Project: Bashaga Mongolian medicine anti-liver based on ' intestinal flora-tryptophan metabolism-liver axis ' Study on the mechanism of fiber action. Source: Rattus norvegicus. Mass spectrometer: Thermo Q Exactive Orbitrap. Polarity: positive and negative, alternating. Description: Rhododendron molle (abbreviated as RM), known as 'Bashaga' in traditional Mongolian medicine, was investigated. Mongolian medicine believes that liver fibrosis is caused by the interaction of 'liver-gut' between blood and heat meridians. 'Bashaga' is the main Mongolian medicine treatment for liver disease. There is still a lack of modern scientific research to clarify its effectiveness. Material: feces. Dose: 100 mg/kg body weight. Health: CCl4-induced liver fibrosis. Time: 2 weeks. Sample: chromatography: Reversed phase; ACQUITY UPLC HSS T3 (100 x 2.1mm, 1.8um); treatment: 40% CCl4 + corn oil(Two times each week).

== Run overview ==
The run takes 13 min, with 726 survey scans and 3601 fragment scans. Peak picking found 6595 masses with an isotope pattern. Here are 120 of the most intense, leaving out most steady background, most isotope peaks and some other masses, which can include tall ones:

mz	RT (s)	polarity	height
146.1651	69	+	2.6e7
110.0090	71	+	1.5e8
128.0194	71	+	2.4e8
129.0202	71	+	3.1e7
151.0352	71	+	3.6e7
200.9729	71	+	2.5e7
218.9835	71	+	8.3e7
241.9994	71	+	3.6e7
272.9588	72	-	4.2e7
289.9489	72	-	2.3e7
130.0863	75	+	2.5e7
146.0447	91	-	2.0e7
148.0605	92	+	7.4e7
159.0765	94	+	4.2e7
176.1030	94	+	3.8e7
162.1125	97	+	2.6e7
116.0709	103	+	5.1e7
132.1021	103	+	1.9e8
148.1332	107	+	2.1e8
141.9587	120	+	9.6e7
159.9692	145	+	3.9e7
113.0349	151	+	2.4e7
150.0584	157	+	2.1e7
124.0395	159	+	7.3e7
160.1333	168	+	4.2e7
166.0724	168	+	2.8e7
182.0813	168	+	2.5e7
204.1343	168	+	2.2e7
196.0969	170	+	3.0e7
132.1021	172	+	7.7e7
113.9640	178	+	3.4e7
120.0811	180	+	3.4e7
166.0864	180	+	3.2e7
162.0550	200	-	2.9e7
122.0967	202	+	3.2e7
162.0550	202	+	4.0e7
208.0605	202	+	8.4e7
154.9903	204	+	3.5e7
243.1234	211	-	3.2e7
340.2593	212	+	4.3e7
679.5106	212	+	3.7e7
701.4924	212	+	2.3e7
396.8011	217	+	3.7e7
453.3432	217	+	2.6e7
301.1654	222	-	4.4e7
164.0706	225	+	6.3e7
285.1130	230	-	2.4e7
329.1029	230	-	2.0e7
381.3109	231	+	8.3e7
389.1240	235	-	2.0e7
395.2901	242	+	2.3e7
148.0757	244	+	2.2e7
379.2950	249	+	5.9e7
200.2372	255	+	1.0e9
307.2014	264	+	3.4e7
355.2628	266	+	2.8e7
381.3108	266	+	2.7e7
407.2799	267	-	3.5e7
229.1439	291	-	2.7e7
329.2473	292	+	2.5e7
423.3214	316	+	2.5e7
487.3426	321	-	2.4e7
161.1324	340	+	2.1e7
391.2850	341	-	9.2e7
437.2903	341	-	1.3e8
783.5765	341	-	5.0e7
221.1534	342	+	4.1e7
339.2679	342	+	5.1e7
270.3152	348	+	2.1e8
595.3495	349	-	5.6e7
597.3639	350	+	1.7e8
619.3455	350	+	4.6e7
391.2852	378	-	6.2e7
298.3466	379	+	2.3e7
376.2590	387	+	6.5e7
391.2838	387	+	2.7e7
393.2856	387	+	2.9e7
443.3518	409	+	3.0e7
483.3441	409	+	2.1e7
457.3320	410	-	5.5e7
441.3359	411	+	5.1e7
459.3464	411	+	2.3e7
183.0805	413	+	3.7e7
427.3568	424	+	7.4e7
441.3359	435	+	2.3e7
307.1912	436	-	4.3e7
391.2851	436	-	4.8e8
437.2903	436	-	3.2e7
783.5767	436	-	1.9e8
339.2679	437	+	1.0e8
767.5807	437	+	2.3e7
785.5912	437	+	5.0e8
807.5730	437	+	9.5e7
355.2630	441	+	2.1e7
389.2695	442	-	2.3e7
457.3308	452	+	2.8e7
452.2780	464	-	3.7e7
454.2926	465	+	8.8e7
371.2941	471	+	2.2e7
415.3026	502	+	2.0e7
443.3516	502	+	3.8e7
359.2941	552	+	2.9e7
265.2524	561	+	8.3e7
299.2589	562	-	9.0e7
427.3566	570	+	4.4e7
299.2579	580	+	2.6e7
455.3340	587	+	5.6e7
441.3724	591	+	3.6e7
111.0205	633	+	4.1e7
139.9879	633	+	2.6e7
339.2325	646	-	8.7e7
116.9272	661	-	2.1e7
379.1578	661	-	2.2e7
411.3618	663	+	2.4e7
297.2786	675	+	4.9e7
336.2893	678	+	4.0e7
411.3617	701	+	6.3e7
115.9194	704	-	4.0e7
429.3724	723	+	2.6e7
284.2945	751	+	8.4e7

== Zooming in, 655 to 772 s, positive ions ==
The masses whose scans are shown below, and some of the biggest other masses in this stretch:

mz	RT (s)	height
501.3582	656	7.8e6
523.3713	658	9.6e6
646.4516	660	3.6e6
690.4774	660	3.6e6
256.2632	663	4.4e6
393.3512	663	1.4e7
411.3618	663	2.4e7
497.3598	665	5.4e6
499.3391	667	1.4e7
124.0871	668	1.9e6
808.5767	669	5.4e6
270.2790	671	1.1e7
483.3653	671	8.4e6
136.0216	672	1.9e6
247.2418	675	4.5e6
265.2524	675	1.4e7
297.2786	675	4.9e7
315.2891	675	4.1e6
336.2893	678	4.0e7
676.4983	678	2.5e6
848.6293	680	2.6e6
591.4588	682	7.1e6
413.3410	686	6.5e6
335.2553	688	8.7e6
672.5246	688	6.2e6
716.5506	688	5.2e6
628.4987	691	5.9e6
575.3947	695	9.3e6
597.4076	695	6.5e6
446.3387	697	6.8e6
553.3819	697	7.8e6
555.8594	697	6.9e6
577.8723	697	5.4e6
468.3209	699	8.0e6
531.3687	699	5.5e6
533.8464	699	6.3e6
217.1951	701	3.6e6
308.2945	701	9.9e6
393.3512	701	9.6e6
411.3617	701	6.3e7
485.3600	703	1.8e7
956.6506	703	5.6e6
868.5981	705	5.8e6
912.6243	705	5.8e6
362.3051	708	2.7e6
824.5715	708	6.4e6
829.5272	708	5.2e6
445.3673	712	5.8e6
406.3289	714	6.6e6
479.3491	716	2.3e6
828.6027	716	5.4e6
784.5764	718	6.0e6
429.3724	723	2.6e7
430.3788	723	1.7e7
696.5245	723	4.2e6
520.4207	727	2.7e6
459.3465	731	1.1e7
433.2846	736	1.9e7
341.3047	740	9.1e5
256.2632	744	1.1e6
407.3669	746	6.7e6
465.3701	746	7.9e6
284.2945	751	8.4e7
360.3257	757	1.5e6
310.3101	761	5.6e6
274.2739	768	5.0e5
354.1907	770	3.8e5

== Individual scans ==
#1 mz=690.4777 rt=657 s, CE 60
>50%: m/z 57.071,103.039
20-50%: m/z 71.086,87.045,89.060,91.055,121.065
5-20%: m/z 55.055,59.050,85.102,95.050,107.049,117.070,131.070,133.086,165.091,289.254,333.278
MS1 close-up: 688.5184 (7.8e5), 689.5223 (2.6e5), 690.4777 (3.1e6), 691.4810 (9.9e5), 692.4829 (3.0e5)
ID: C36H68NO11+; most likely C36H64O11 as [M+NH4]+. No structure assigned. Estimated probability 0.92.
Annotated peaks: m/z 289.254 C20H33O+; m/z 165.091 C10H13O2+; m/z 133.086 C6H13O3+; m/z 131.070 C6H11O3+; m/z 121.065 C8H9O+; m/z 117.070 C9H9+; m/z 107.049 C7H7O+; m/z 103.039 C4H7O3+; m/z 95.050 C6H7O+; m/z 91.055 C7H7+; m/z 89.060 C4H9O2+; m/z 87.045 C4H7O2+; m/z 85.102 C6H13+; m/z 71.086 C5H11+; m/z 59.050 C3H7O+; m/z 57.071 C4H9+; m/z 55.055 C4H7+
Possible structures for C36H64O11 [M+NH4]+ (probability): 22% CCCCCCCCCCCCc1ccc(OCCOCCOCCOCCOCCOCCOCCOCCOCC(=O)O)cc1 (in silico); 78% something else

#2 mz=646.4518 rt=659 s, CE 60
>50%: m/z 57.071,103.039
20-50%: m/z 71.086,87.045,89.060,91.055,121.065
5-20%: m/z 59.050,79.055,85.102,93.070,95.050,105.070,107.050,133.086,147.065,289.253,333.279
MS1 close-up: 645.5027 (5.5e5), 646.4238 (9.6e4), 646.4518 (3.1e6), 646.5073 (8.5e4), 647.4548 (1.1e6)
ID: C34H64NO10+; most likely C34H60O10 as [M+NH4]+. No structure assigned. Estimated probability 0.93.
Annotated peaks: m/z 333.279 C22H37O2+; m/z 147.065 C6H11O4+; m/z 121.065 C8H9O+; m/z 107.050 C7H7O+; m/z 105.070 C8H9+; m/z 103.039 C4H7O3+; m/z 95.050 C6H7O+; m/z 93.070 C7H9+; m/z 91.055 C7H7+; m/z 87.045 C4H7O2+; m/z 85.102 C6H13+; m/z 79.055 C6H7+; m/z 71.086 C5H11+; m/z 59.050 C3H7O+; m/z 57.071 C4H9+
Possible structures for C34H60O10 [M+NH4]+ (probability): 20% CCCCCCCCCCCCc1ccc(OCCOCCOCCOCCOCCOCCOCCOCC(=O)O)cc1 (in silico); 80% something else

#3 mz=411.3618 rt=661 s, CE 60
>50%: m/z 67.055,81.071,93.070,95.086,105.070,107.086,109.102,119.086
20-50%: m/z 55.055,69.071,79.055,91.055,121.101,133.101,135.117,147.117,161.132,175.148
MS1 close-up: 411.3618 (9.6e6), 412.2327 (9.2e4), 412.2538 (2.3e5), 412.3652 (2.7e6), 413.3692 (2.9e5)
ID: The ion is C29H47O+. Estimated probability 1.00.
Annotated peaks: m/z 175.148 C13H19+; m/z 161.132 C12H17+; m/z 147.117 C11H15+; m/z 135.117 C10H15+; m/z 133.101 C10H13+; m/z 121.101 C9H13+; m/z 119.086 C9H11+; m/z 109.102 C8H13+; m/z 107.086 C8H11+; m/z 105.070 C8H9+; m/z 95.086 C7H11+; m/z 93.070 C7H9+; m/z 91.055 C7H7+; m/z 81.071 C6H9+; m/z 79.055 C6H7+; m/z 69.071 C5H9+; m/z 67.055 C5H7+; m/z 55.055 C4H7+

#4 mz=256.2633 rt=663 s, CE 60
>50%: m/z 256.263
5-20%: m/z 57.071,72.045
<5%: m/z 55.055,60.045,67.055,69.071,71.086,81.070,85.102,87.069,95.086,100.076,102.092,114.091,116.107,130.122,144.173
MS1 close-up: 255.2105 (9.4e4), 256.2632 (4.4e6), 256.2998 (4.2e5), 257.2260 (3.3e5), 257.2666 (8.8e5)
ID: C16H34NO+; most likely C16H33NO as [M+H]+. No structure assigned. Estimated probability 0.99.
Annotated peaks: m/z 256.263 C16H34NO+ precursor; m/z 130.122 C7H16NO+ (loss of C9H18); m/z 116.107 C6H14NO+ (loss of C10H20); m/z 114.091 C6H12NO+ (loss of C10H22); m/z 102.092 C5H12NO+ (loss of C11H22); m/z 100.076 C5H10NO+ (loss of C11H24); m/z 95.086 C7H11+; m/z 85.102 C6H13+ (loss of C10H21NO); m/z 81.070 C6H9+; m/z 72.045 C3H6NO+ (loss of C13H28); m/z 71.086 C5H11+ (loss of C11H23NO); m/z 69.071 C5H9+ (loss of C11H25NO); m/z 67.055 C5H7+; m/z 60.045 C2H6NO+ (loss of C14H28); m/z 57.071 C4H9+ (loss of C12H25NO); m/z 55.055 C4H7+

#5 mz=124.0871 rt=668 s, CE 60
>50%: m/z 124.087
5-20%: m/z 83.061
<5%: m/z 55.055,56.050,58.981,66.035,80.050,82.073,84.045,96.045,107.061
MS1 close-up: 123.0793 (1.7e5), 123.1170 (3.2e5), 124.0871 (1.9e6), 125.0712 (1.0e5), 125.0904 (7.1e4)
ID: The ion is C6H10N3+. Estimated probability 1.00.
Annotated peaks: m/z 124.087 C6H10N3+ precursor; m/z 107.061 C6H7N2+ (loss of NH3); m/z 83.061 C4H7N2+ (loss of C2H3N); m/z 80.050 C5H6N+ (loss of CH4N2); m/z 66.035 C4H4N+ (loss of C2H6N2); m/z 56.050 C3H6N+ (loss of C3H4N2); m/z 55.055 C4H7+ (loss of C2H3N3)

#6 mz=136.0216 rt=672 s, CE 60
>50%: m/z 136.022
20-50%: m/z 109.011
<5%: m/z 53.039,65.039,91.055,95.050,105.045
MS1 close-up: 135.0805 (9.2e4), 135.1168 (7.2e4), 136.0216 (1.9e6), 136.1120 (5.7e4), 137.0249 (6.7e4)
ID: The ion is C7H6NS+. Estimated probability 1.00. Class: Benzothiazoles.
Annotated peaks: m/z 136.022 C7H6NS+ precursor; m/z 109.011 C6H5S+ (loss of HCN); m/z 65.039 C5H5+ (loss of C2HNS)

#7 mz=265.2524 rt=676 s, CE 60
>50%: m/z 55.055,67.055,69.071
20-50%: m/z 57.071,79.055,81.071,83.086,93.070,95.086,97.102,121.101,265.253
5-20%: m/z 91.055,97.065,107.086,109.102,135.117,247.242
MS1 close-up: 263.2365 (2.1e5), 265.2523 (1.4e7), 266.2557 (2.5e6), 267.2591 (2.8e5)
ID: C18H33O+; most likely C18H34O2 as [M+H-H2O]+. No structure assigned. Estimated probability 0.92. Class: Fatty Acyls.
Annotated peaks: m/z 265.253 C18H33O+ precursor; m/z 247.242 C18H31+ (loss of H2O); m/z 135.117 C10H15+ (loss of C8H18O); m/z 121.101 C9H13+ (loss of C9H20O); m/z 109.102 C8H13+ (loss of C10H20O); m/z 107.086 C8H11+ (loss of C10H22O); m/z 97.102 C7H13+ (loss of C11H20O); m/z 97.065 C6H9O+ (loss of C12H24); m/z 95.086 C7H11+ (loss of C11H22O); m/z 93.070 C7H9+ (loss of C11H24O); m/z 91.055 C7H7+; m/z 83.086 C6H11+ (loss of C12H22O); m/z 81.071 C6H9+ (loss of C12H24O); m/z 79.055 C6H7+ (loss of C12H26O); m/z 69.071 C5H9+ (loss of C13H24O); m/z 67.055 C5H7+ (loss of C13H26O); m/z 57.071 C4H9+; m/z 55.055 C4H7+

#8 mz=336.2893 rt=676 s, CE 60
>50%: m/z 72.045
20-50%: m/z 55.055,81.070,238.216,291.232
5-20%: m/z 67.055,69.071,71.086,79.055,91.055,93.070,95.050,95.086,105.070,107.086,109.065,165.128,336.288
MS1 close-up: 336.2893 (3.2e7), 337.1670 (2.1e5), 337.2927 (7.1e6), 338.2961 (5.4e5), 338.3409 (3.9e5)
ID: The ion is C21H38NO2+. Estimated probability 0.96.
Annotated peaks: m/z 336.288 C21H38NO2+ precursor; m/z 291.232 C19H31O2+ (loss of C2H7N); m/z 165.128 C11H17O+ (loss of C10H21NO); m/z 109.065 C7H9O+; m/z 107.086 C8H11+; m/z 105.070 C8H9+; m/z 95.086 C7H11+; m/z 95.050 C6H7O+; m/z 93.070 C7H9+; m/z 91.055 C7H7+; m/z 81.070 C6H9+; m/z 79.055 C6H7+; m/z 72.045 C3H6NO+; m/z 71.086 C5H11+; m/z 69.071 C5H9+; m/z 67.055 C5H7+; m/z 55.055 C4H7+

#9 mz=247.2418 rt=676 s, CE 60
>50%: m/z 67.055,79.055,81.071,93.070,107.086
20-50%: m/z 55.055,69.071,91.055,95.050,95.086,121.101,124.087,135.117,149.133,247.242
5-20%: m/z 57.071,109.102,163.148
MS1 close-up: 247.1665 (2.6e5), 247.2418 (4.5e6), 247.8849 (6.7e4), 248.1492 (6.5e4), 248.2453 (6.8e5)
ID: Appears at about the same time as scan 7, and the two masses fit one molecule, C18H34O2, as [M+H-H2O]+ there and [M+H-2H2O]+ here. The ion is then C18H31+.
Annotated peaks: m/z 247.242 C18H31+ precursor; m/z 163.148 C12H19+ (loss of C6H12); m/z 149.133 C11H17+ (loss of C7H14); m/z 135.117 C10H15+ (loss of C8H16); m/z 121.101 C9H13+ (loss of C9H18); m/z 109.102 C8H13+ (loss of C10H18); m/z 107.086 C8H11+ (loss of C10H20); m/z 95.086 C7H11+ (loss of C11H20); m/z 93.070 C7H9+ (loss of C11H22); m/z 91.055 C7H7+ (loss of C11H24); m/z 81.071 C6H9+ (loss of C12H22); m/z 79.055 C6H7+ (loss of C12H24); m/z 69.071 C5H9+ (loss of C13H22); m/z 67.055 C5H7+ (loss of C13H24); m/z 57.071 C4H9+ (loss of C14H22); m/z 55.055 C4H7+ (loss of C14H24)

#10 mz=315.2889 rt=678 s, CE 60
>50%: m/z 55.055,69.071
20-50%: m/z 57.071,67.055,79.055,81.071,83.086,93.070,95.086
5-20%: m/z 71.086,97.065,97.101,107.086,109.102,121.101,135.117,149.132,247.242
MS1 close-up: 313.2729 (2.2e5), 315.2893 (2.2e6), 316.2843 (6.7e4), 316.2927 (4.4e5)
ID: C19H39O3+; most likely C19H38O3 as [M+H]+. No structure assigned. Estimated probability 0.99.
Annotated peaks: m/z 149.132 C11H17+; m/z 135.117 C10H15+; m/z 121.101 C9H13+; m/z 109.102 C8H13+; m/z 107.086 C8H11+; m/z 97.101 C7H13+; m/z 97.065 C6H9O+; m/z 95.086 C7H11+; m/z 93.070 C7H9+; m/z 83.086 C6H11+; m/z 81.071 C6H9+; m/z 79.055 C6H7+; m/z 71.086 C5H11+; m/z 69.071 C5H9+; m/z 67.055 C5H7+; m/z 57.071 C4H9+; m/z 55.055 C4H7+
Possible structures for C19H38O3 [M+H]+ (probability): 5% methyl (9R)-9-hydroxyoctadecanoate, CCCCCCCCCC(O)CCCCCCCC(=O)OC; 4% methyl 11-hydroxyoctadecanoate, CCCCCCCC(O)CCCCCCCCCC(=O)OC; 4% methyl 10-hydroxyoctadecanoate, CCCCCCCCC(O)CCCCCCCCC(=O)OC; 4% methyl 8-hydroxyoctadecanoate, CCCCCCCCCCC(O)CCCCCCC(=O)OC; 83% something else

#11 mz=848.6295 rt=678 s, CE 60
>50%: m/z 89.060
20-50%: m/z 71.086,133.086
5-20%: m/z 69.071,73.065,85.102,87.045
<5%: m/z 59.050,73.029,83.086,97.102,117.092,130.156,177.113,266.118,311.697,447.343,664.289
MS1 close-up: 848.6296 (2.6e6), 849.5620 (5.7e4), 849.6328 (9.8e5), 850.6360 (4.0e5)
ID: C42H90NO15+; most likely C42H86O15 as [M+NH4]+. No structure assigned. Estimated probability 0.94.
Annotated peaks: m/z 133.086 C6H13O3+; m/z 117.092 C6H13O2+; m/z 97.102 C7H13+; m/z 89.060 C4H9O2+; m/z 87.045 C4H7O2+; m/z 85.102 C6H13+; m/z 83.086 C6H11+; m/z 73.065 C4H9O+; m/z 73.029 C3H5O2+; m/z 71.086 C5H11+; m/z 69.071 C5H9+

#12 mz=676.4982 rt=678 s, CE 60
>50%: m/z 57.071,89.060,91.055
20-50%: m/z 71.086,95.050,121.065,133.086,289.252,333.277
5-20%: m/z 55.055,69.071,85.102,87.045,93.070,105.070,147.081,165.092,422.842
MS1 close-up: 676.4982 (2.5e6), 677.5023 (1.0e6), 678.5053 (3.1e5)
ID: C36H70NO10+; most likely C36H66O10 as [M+NH4]+. No structure assigned. Estimated probability 0.93. Class: Phenol ethers.
Annotated peaks: m/z 165.092 C10H13O2+; m/z 147.081 C10H11O+; m/z 121.065 C8H9O+; m/z 105.070 C8H9+; m/z 95.050 C6H7O+; m/z 93.070 C7H9+; m/z 91.055 C7H7+; m/z 87.045 C4H7O2+; m/z 85.102 C6H13+; m/z 71.086 C5H11+; m/z 69.071 C5H9+; m/z 57.071 C4H9+; m/z 55.055 C4H7+
Possible structures for C36H66O10 [M+NH4]+ (probability): 47% CCCCCCCCCCCCc1ccc(OCCOCCOCCOCCOCCOCCOCCOCCOCCO)cc1; 3% CCCCCCCCCCc1ccc(OCCCCOCCOCCOCCOCCOCCOCCOCCOCCO)cc1 (in silico); 50% something else

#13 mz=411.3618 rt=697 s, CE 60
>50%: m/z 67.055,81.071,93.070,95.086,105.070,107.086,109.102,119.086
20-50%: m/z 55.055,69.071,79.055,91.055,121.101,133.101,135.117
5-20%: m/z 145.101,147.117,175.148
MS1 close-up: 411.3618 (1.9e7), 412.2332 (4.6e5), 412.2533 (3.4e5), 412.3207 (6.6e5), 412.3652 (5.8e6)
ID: The ion is C29H47O+. Estimated probability 1.00.
Annotated peaks: m/z 175.148 C13H19+; m/z 147.117 C11H15+; m/z 145.101 C11H13+; m/z 135.117 C10H15+; m/z 133.101 C10H13+; m/z 121.101 C9H13+; m/z 119.086 C9H11+; m/z 109.102 C8H13+; m/z 107.086 C8H11+; m/z 105.070 C8H9+; m/z 95.086 C7H11+; m/z 93.070 C7H9+; m/z 91.055 C7H7+; m/z 81.071 C6H9+; m/z 79.055 C6H7+; m/z 69.071 C5H9+; m/z 67.055 C5H7+; m/z 55.055 C4H7+

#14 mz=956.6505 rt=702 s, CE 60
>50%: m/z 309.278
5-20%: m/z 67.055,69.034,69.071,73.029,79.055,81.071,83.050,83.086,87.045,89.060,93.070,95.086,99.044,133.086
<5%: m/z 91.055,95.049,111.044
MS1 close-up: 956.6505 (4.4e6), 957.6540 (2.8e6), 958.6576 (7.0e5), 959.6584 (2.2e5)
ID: Tentative composition C48H94NO17+. Estimated probability 0.66.
Annotated peaks: m/z 133.086 C6H13O3+; m/z 99.044 C5H7O2+; m/z 95.086 C7H11+; m/z 95.049 C6H7O+; m/z 93.070 C7H9+; m/z 89.060 C4H9O2+; m/z 87.045 C4H7O2+; m/z 83.086 C6H11+; m/z 83.050 C5H7O+; m/z 81.071 C6H9+; m/z 79.055 C6H7+; m/z 73.029 C3H5O2+; m/z 69.071 C5H9+; m/z 69.034 C4H5O+; m/z 67.055 C5H7+

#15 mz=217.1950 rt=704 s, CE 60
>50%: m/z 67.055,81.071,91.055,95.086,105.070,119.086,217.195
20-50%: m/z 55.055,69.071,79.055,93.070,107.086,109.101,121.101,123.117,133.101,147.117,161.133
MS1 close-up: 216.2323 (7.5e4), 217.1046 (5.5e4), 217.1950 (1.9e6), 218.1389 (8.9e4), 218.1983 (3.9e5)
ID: The ion is C16H25+. Estimated probability 0.99.
Annotated peaks: m/z 217.195 C16H25+ precursor; m/z 161.133 C12H17+ (loss of C4H8); m/z 147.117 C11H15+ (loss of C5H10); m/z 133.101 C10H13+ (loss of C6H12); m/z 123.117 C9H15+ (loss of C7H10); m/z 121.101 C9H13+ (loss of C7H12); m/z 119.086 C9H11+ (loss of C7H14); m/z 109.101 C8H13+ (loss of C8H12); m/z 107.086 C8H11+ (loss of C8H14); m/z 105.070 C8H9+ (loss of C8H16); m/z 95.086 C7H11+ (loss of C9H14); m/z 93.070 C7H9+ (loss of C9H16); m/z 91.055 C7H7+ (loss of C9H18); m/z 81.071 C6H9+ (loss of C10H16); m/z 79.055 C6H7+ (loss of C10H18); m/z 69.071 C5H9+ (loss of C11H16); m/z 67.055 C5H7+ (loss of C11H18); m/z 55.055 C4H7+ (loss of C12H18)

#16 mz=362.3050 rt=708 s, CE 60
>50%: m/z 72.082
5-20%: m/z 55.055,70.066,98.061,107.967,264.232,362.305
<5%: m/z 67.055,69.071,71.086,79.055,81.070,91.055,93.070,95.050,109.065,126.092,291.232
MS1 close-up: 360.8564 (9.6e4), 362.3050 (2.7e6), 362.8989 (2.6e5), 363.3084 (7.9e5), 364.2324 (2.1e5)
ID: The ion is C23H40NO2+. Estimated probability 0.98.
Annotated peaks: m/z 362.305 C23H40NO2+ precursor; m/z 126.092 C7H12NO+; m/z 109.065 C7H9O+; m/z 98.061 C5H8NO+; m/z 81.070 C6H9+; m/z 72.082 C4H10N+; m/z 70.066 C4H8N+; m/z 67.055 C5H7+; m/z 55.055 C4H7+

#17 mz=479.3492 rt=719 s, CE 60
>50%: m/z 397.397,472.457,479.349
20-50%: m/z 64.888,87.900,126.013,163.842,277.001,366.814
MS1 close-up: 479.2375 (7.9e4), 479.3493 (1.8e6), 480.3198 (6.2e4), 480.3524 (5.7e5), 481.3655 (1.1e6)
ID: Tentative composition C30H48NaO3+. Another ion of the same compound would help confirm this. Some main peaks are unassigned, so the spectrum may be mixed.

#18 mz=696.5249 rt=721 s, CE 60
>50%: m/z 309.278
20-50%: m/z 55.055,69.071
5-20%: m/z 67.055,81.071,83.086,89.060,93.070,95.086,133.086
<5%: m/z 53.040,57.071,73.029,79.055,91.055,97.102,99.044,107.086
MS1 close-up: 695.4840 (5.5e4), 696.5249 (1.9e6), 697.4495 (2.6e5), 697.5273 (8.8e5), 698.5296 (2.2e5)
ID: The ion is C36H74NO11+. Estimated probability 0.95.
Annotated peaks: m/z 133.086 C6H13O3+; m/z 95.086 C7H11+; m/z 93.070 C7H9+; m/z 89.060 C4H9O2+; m/z 83.086 C6H11+; m/z 81.071 C6H9+; m/z 79.055 C6H7+; m/z 69.071 C5H9+; m/z 67.055 C5H7+; m/z 57.071 C4H9+; m/z 55.055 C4H7+

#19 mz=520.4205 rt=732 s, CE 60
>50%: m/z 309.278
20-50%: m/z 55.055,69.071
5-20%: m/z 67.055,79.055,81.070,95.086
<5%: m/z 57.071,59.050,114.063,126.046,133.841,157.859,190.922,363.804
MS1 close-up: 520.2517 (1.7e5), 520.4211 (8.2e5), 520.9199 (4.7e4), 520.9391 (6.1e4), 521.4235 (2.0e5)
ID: Low-mass fragments fit 95.086 C7H11+, 81.070 C6H9+, 79.055 C6H7+, 69.071 C5H9+, 67.055 C5H7+.

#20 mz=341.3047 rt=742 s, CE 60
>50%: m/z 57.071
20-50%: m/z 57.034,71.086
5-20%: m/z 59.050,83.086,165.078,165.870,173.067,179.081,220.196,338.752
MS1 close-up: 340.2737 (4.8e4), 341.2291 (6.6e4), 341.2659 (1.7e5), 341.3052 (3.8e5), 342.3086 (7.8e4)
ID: The ion is C21H41O3+. Estimated probability 0.96.
Annotated peaks: m/z 83.086 C6H11+; m/z 71.086 C5H11+; m/z 59.050 C3H7O+; m/z 57.071 C4H9+; m/z 57.034 C3H5O+

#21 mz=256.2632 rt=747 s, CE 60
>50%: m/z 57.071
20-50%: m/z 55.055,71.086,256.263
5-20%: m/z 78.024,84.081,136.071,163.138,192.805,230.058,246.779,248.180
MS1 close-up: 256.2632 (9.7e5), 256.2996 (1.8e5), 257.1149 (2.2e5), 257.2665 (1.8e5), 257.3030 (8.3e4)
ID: C16H34NO+; most likely C16H33NO as [M+H]+. No structure assigned. Estimated probability 0.83.
Annotated peaks: m/z 256.263 C16H34NO+ precursor; m/z 84.081 C5H10N+ (loss of C11H24O); m/z 71.086 C5H11+ (loss of C11H23NO); m/z 57.071 C4H9+ (loss of C12H25NO); m/z 55.055 C4H7+
Possible structures for C16H33NO [M+H]+ (probability): 31% Palmitamide, CCCCCCCCCCCCCCCC(N)=O; 69% something else

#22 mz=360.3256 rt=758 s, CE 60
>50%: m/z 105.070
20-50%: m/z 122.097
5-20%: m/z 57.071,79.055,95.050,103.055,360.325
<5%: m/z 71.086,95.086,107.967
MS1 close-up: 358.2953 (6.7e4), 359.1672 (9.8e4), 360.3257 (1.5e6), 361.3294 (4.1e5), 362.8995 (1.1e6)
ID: C24H42NO+; most likely C24H41NO as [M+H]+. No structure assigned. Estimated probability 0.95.
Annotated peaks: m/z 360.325 C24H42NO+ precursor; m/z 122.097 C8H12N+; m/z 105.070 C8H9+; m/z 103.055 C8H7+; m/z 95.050 C6H7O+; m/z 79.055 C6H7+; m/z 57.071 C4H9+

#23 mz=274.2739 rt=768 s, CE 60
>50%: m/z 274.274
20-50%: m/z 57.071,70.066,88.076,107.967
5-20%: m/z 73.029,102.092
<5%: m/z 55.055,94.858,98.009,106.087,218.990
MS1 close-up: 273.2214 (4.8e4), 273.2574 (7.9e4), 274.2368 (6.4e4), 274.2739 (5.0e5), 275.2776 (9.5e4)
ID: The ion is C16H36NO2+. Estimated probability 0.99.
Annotated peaks: m/z 274.274 C16H36NO2+ precursor; m/z 106.087 C4H12NO2+ (loss of C12H24); m/z 102.092 C5H12NO+ (loss of C11H24O); m/z 88.076 C4H10NO+ (loss of C12H26O); m/z 73.029 C3H5O2+; m/z 70.066 C4H8N+; m/z 57.071 C4H9+; m/z 55.055 C4H7+
Possible structures (probability): 16% Lauryldiethanolamine, CCCCCCCCCCCCN(CCO)CCO as [M+H]+; 5% 2-[2-ethyldecyl(2-hydroxyethyl)amino]ethanol, CCCCCCCCC(CC)CN(CCO)CCO as [M+H]+; 4% Palmitic acid, CCCCCCCCCCCCCCCC(=O)O as [M+NH4]+; 75% something else

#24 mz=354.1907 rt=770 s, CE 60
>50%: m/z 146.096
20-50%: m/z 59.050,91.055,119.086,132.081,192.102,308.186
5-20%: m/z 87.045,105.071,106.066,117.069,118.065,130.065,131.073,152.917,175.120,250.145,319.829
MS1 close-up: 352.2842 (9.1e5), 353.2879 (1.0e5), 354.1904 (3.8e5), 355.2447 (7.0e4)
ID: C18H28NO6+; most likely C18H27NO6 as [M+H]+. No structure assigned. Estimated probability 0.77.
Annotated peaks: m/z 250.145 C14H20NO3+ (loss of C4H8O3); m/z 192.102 C11H14NO2+ (loss of C7H14O4); m/z 146.096 C10H12N+; m/z 132.081 C9H10N+; m/z 130.065 C9H8N+; m/z 119.086 C9H11+; m/z 118.065 C8H8N+; m/z 117.069 C9H9+; m/z 106.066 C7H8N+; m/z 105.071 C8H9+; m/z 91.055 C7H7+; m/z 87.045 C4H7O2+; m/z 59.050 C3H7O+

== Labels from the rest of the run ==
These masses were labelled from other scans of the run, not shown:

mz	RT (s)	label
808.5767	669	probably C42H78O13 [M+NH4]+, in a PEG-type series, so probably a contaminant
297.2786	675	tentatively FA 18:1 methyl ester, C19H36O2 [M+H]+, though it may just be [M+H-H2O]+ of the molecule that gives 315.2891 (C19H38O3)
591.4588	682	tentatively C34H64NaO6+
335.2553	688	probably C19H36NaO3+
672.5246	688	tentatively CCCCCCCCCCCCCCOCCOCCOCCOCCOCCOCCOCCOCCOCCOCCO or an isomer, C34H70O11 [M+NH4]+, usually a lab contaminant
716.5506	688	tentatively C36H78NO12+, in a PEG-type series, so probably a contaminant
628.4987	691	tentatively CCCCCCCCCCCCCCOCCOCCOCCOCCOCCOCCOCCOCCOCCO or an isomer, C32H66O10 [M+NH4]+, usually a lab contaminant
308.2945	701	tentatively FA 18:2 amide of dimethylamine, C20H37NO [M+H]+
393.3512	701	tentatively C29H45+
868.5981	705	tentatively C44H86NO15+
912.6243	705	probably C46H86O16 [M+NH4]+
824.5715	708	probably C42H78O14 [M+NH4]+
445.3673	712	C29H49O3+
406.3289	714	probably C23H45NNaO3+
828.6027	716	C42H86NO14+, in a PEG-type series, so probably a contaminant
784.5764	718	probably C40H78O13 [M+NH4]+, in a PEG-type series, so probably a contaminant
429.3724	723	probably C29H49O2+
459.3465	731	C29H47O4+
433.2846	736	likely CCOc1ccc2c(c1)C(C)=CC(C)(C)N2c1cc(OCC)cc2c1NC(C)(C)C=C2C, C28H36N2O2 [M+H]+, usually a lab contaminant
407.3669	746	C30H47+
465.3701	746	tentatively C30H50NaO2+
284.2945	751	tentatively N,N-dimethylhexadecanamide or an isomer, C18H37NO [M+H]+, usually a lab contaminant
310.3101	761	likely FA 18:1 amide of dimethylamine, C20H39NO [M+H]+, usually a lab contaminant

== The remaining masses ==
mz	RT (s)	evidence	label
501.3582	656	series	likely an ethoxylated polymer, one of a series with steps of C2H4O
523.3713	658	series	likely an ethoxylated polymer, one of a series with steps of C2H4O
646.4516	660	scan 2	probably C34H60O10 [M+NH4]+
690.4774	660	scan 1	probably C36H64O11 [M+NH4]+
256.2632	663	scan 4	probably C16H33NO [M+H]+
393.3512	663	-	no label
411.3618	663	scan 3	C29H47O+
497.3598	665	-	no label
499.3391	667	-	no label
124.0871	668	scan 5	C6H10N3+
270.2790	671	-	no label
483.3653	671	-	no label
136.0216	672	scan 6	C7H6NS+
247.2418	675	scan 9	C18H31+
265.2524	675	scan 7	probably C18H34O2 [M+H-H2O]+
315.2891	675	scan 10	probably C19H38O3 [M+H]+
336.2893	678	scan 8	C21H38NO2+
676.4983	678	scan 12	probably C36H66O10 [M+NH4]+, in a PEG-type series, so probably a contaminant
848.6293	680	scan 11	probably C42H86O15 [M+NH4]+, in a PEG-type series, so probably a contaminant
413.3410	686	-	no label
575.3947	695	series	likely an ethoxylated polymer, one of a series with steps of C2H4O
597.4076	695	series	likely an ethoxylated polymer, one of a series with steps of C2H4O
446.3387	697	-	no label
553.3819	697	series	likely an ethoxylated polymer, one of a series with steps of C2H4O
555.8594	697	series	likely an ethoxylated polymer, one of a series with steps of C2H4O
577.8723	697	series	likely an ethoxylated polymer, one of a series with steps of C2H4O
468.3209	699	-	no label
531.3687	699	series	likely an ethoxylated polymer, one of a series with steps of C2H4O
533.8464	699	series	likely an ethoxylated polymer, one of a series with steps of C2H4O
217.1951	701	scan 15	C16H25+
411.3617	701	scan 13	C29H47O+
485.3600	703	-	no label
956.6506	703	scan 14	tentatively C48H94NO17+
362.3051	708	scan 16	C23H40NO2+
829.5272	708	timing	probably [M+Na]+ of the molecule that gives 824.5715 (C42H78O14)
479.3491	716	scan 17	tentatively C30H48NaO3+ (the spectrum may be mixed)
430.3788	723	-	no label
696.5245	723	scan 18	C36H74NO11+, in a PEG-type series, so probably a contaminant
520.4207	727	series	likely an ethoxylated polymer, one of a series with steps of C2H4O
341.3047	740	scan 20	C21H41O3+
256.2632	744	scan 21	probably C16H33NO [M+H]+
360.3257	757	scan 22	probably C24H41NO [M+H]+
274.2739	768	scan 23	C16H36NO2+
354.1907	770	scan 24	probably C18H27NO6 [M+H]+

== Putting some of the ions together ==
- At 708 s, 2 masses probably come from one molecule, C42H78O14: 824.5715 [M+NH4]+ and 829.5272 [M+Na]+.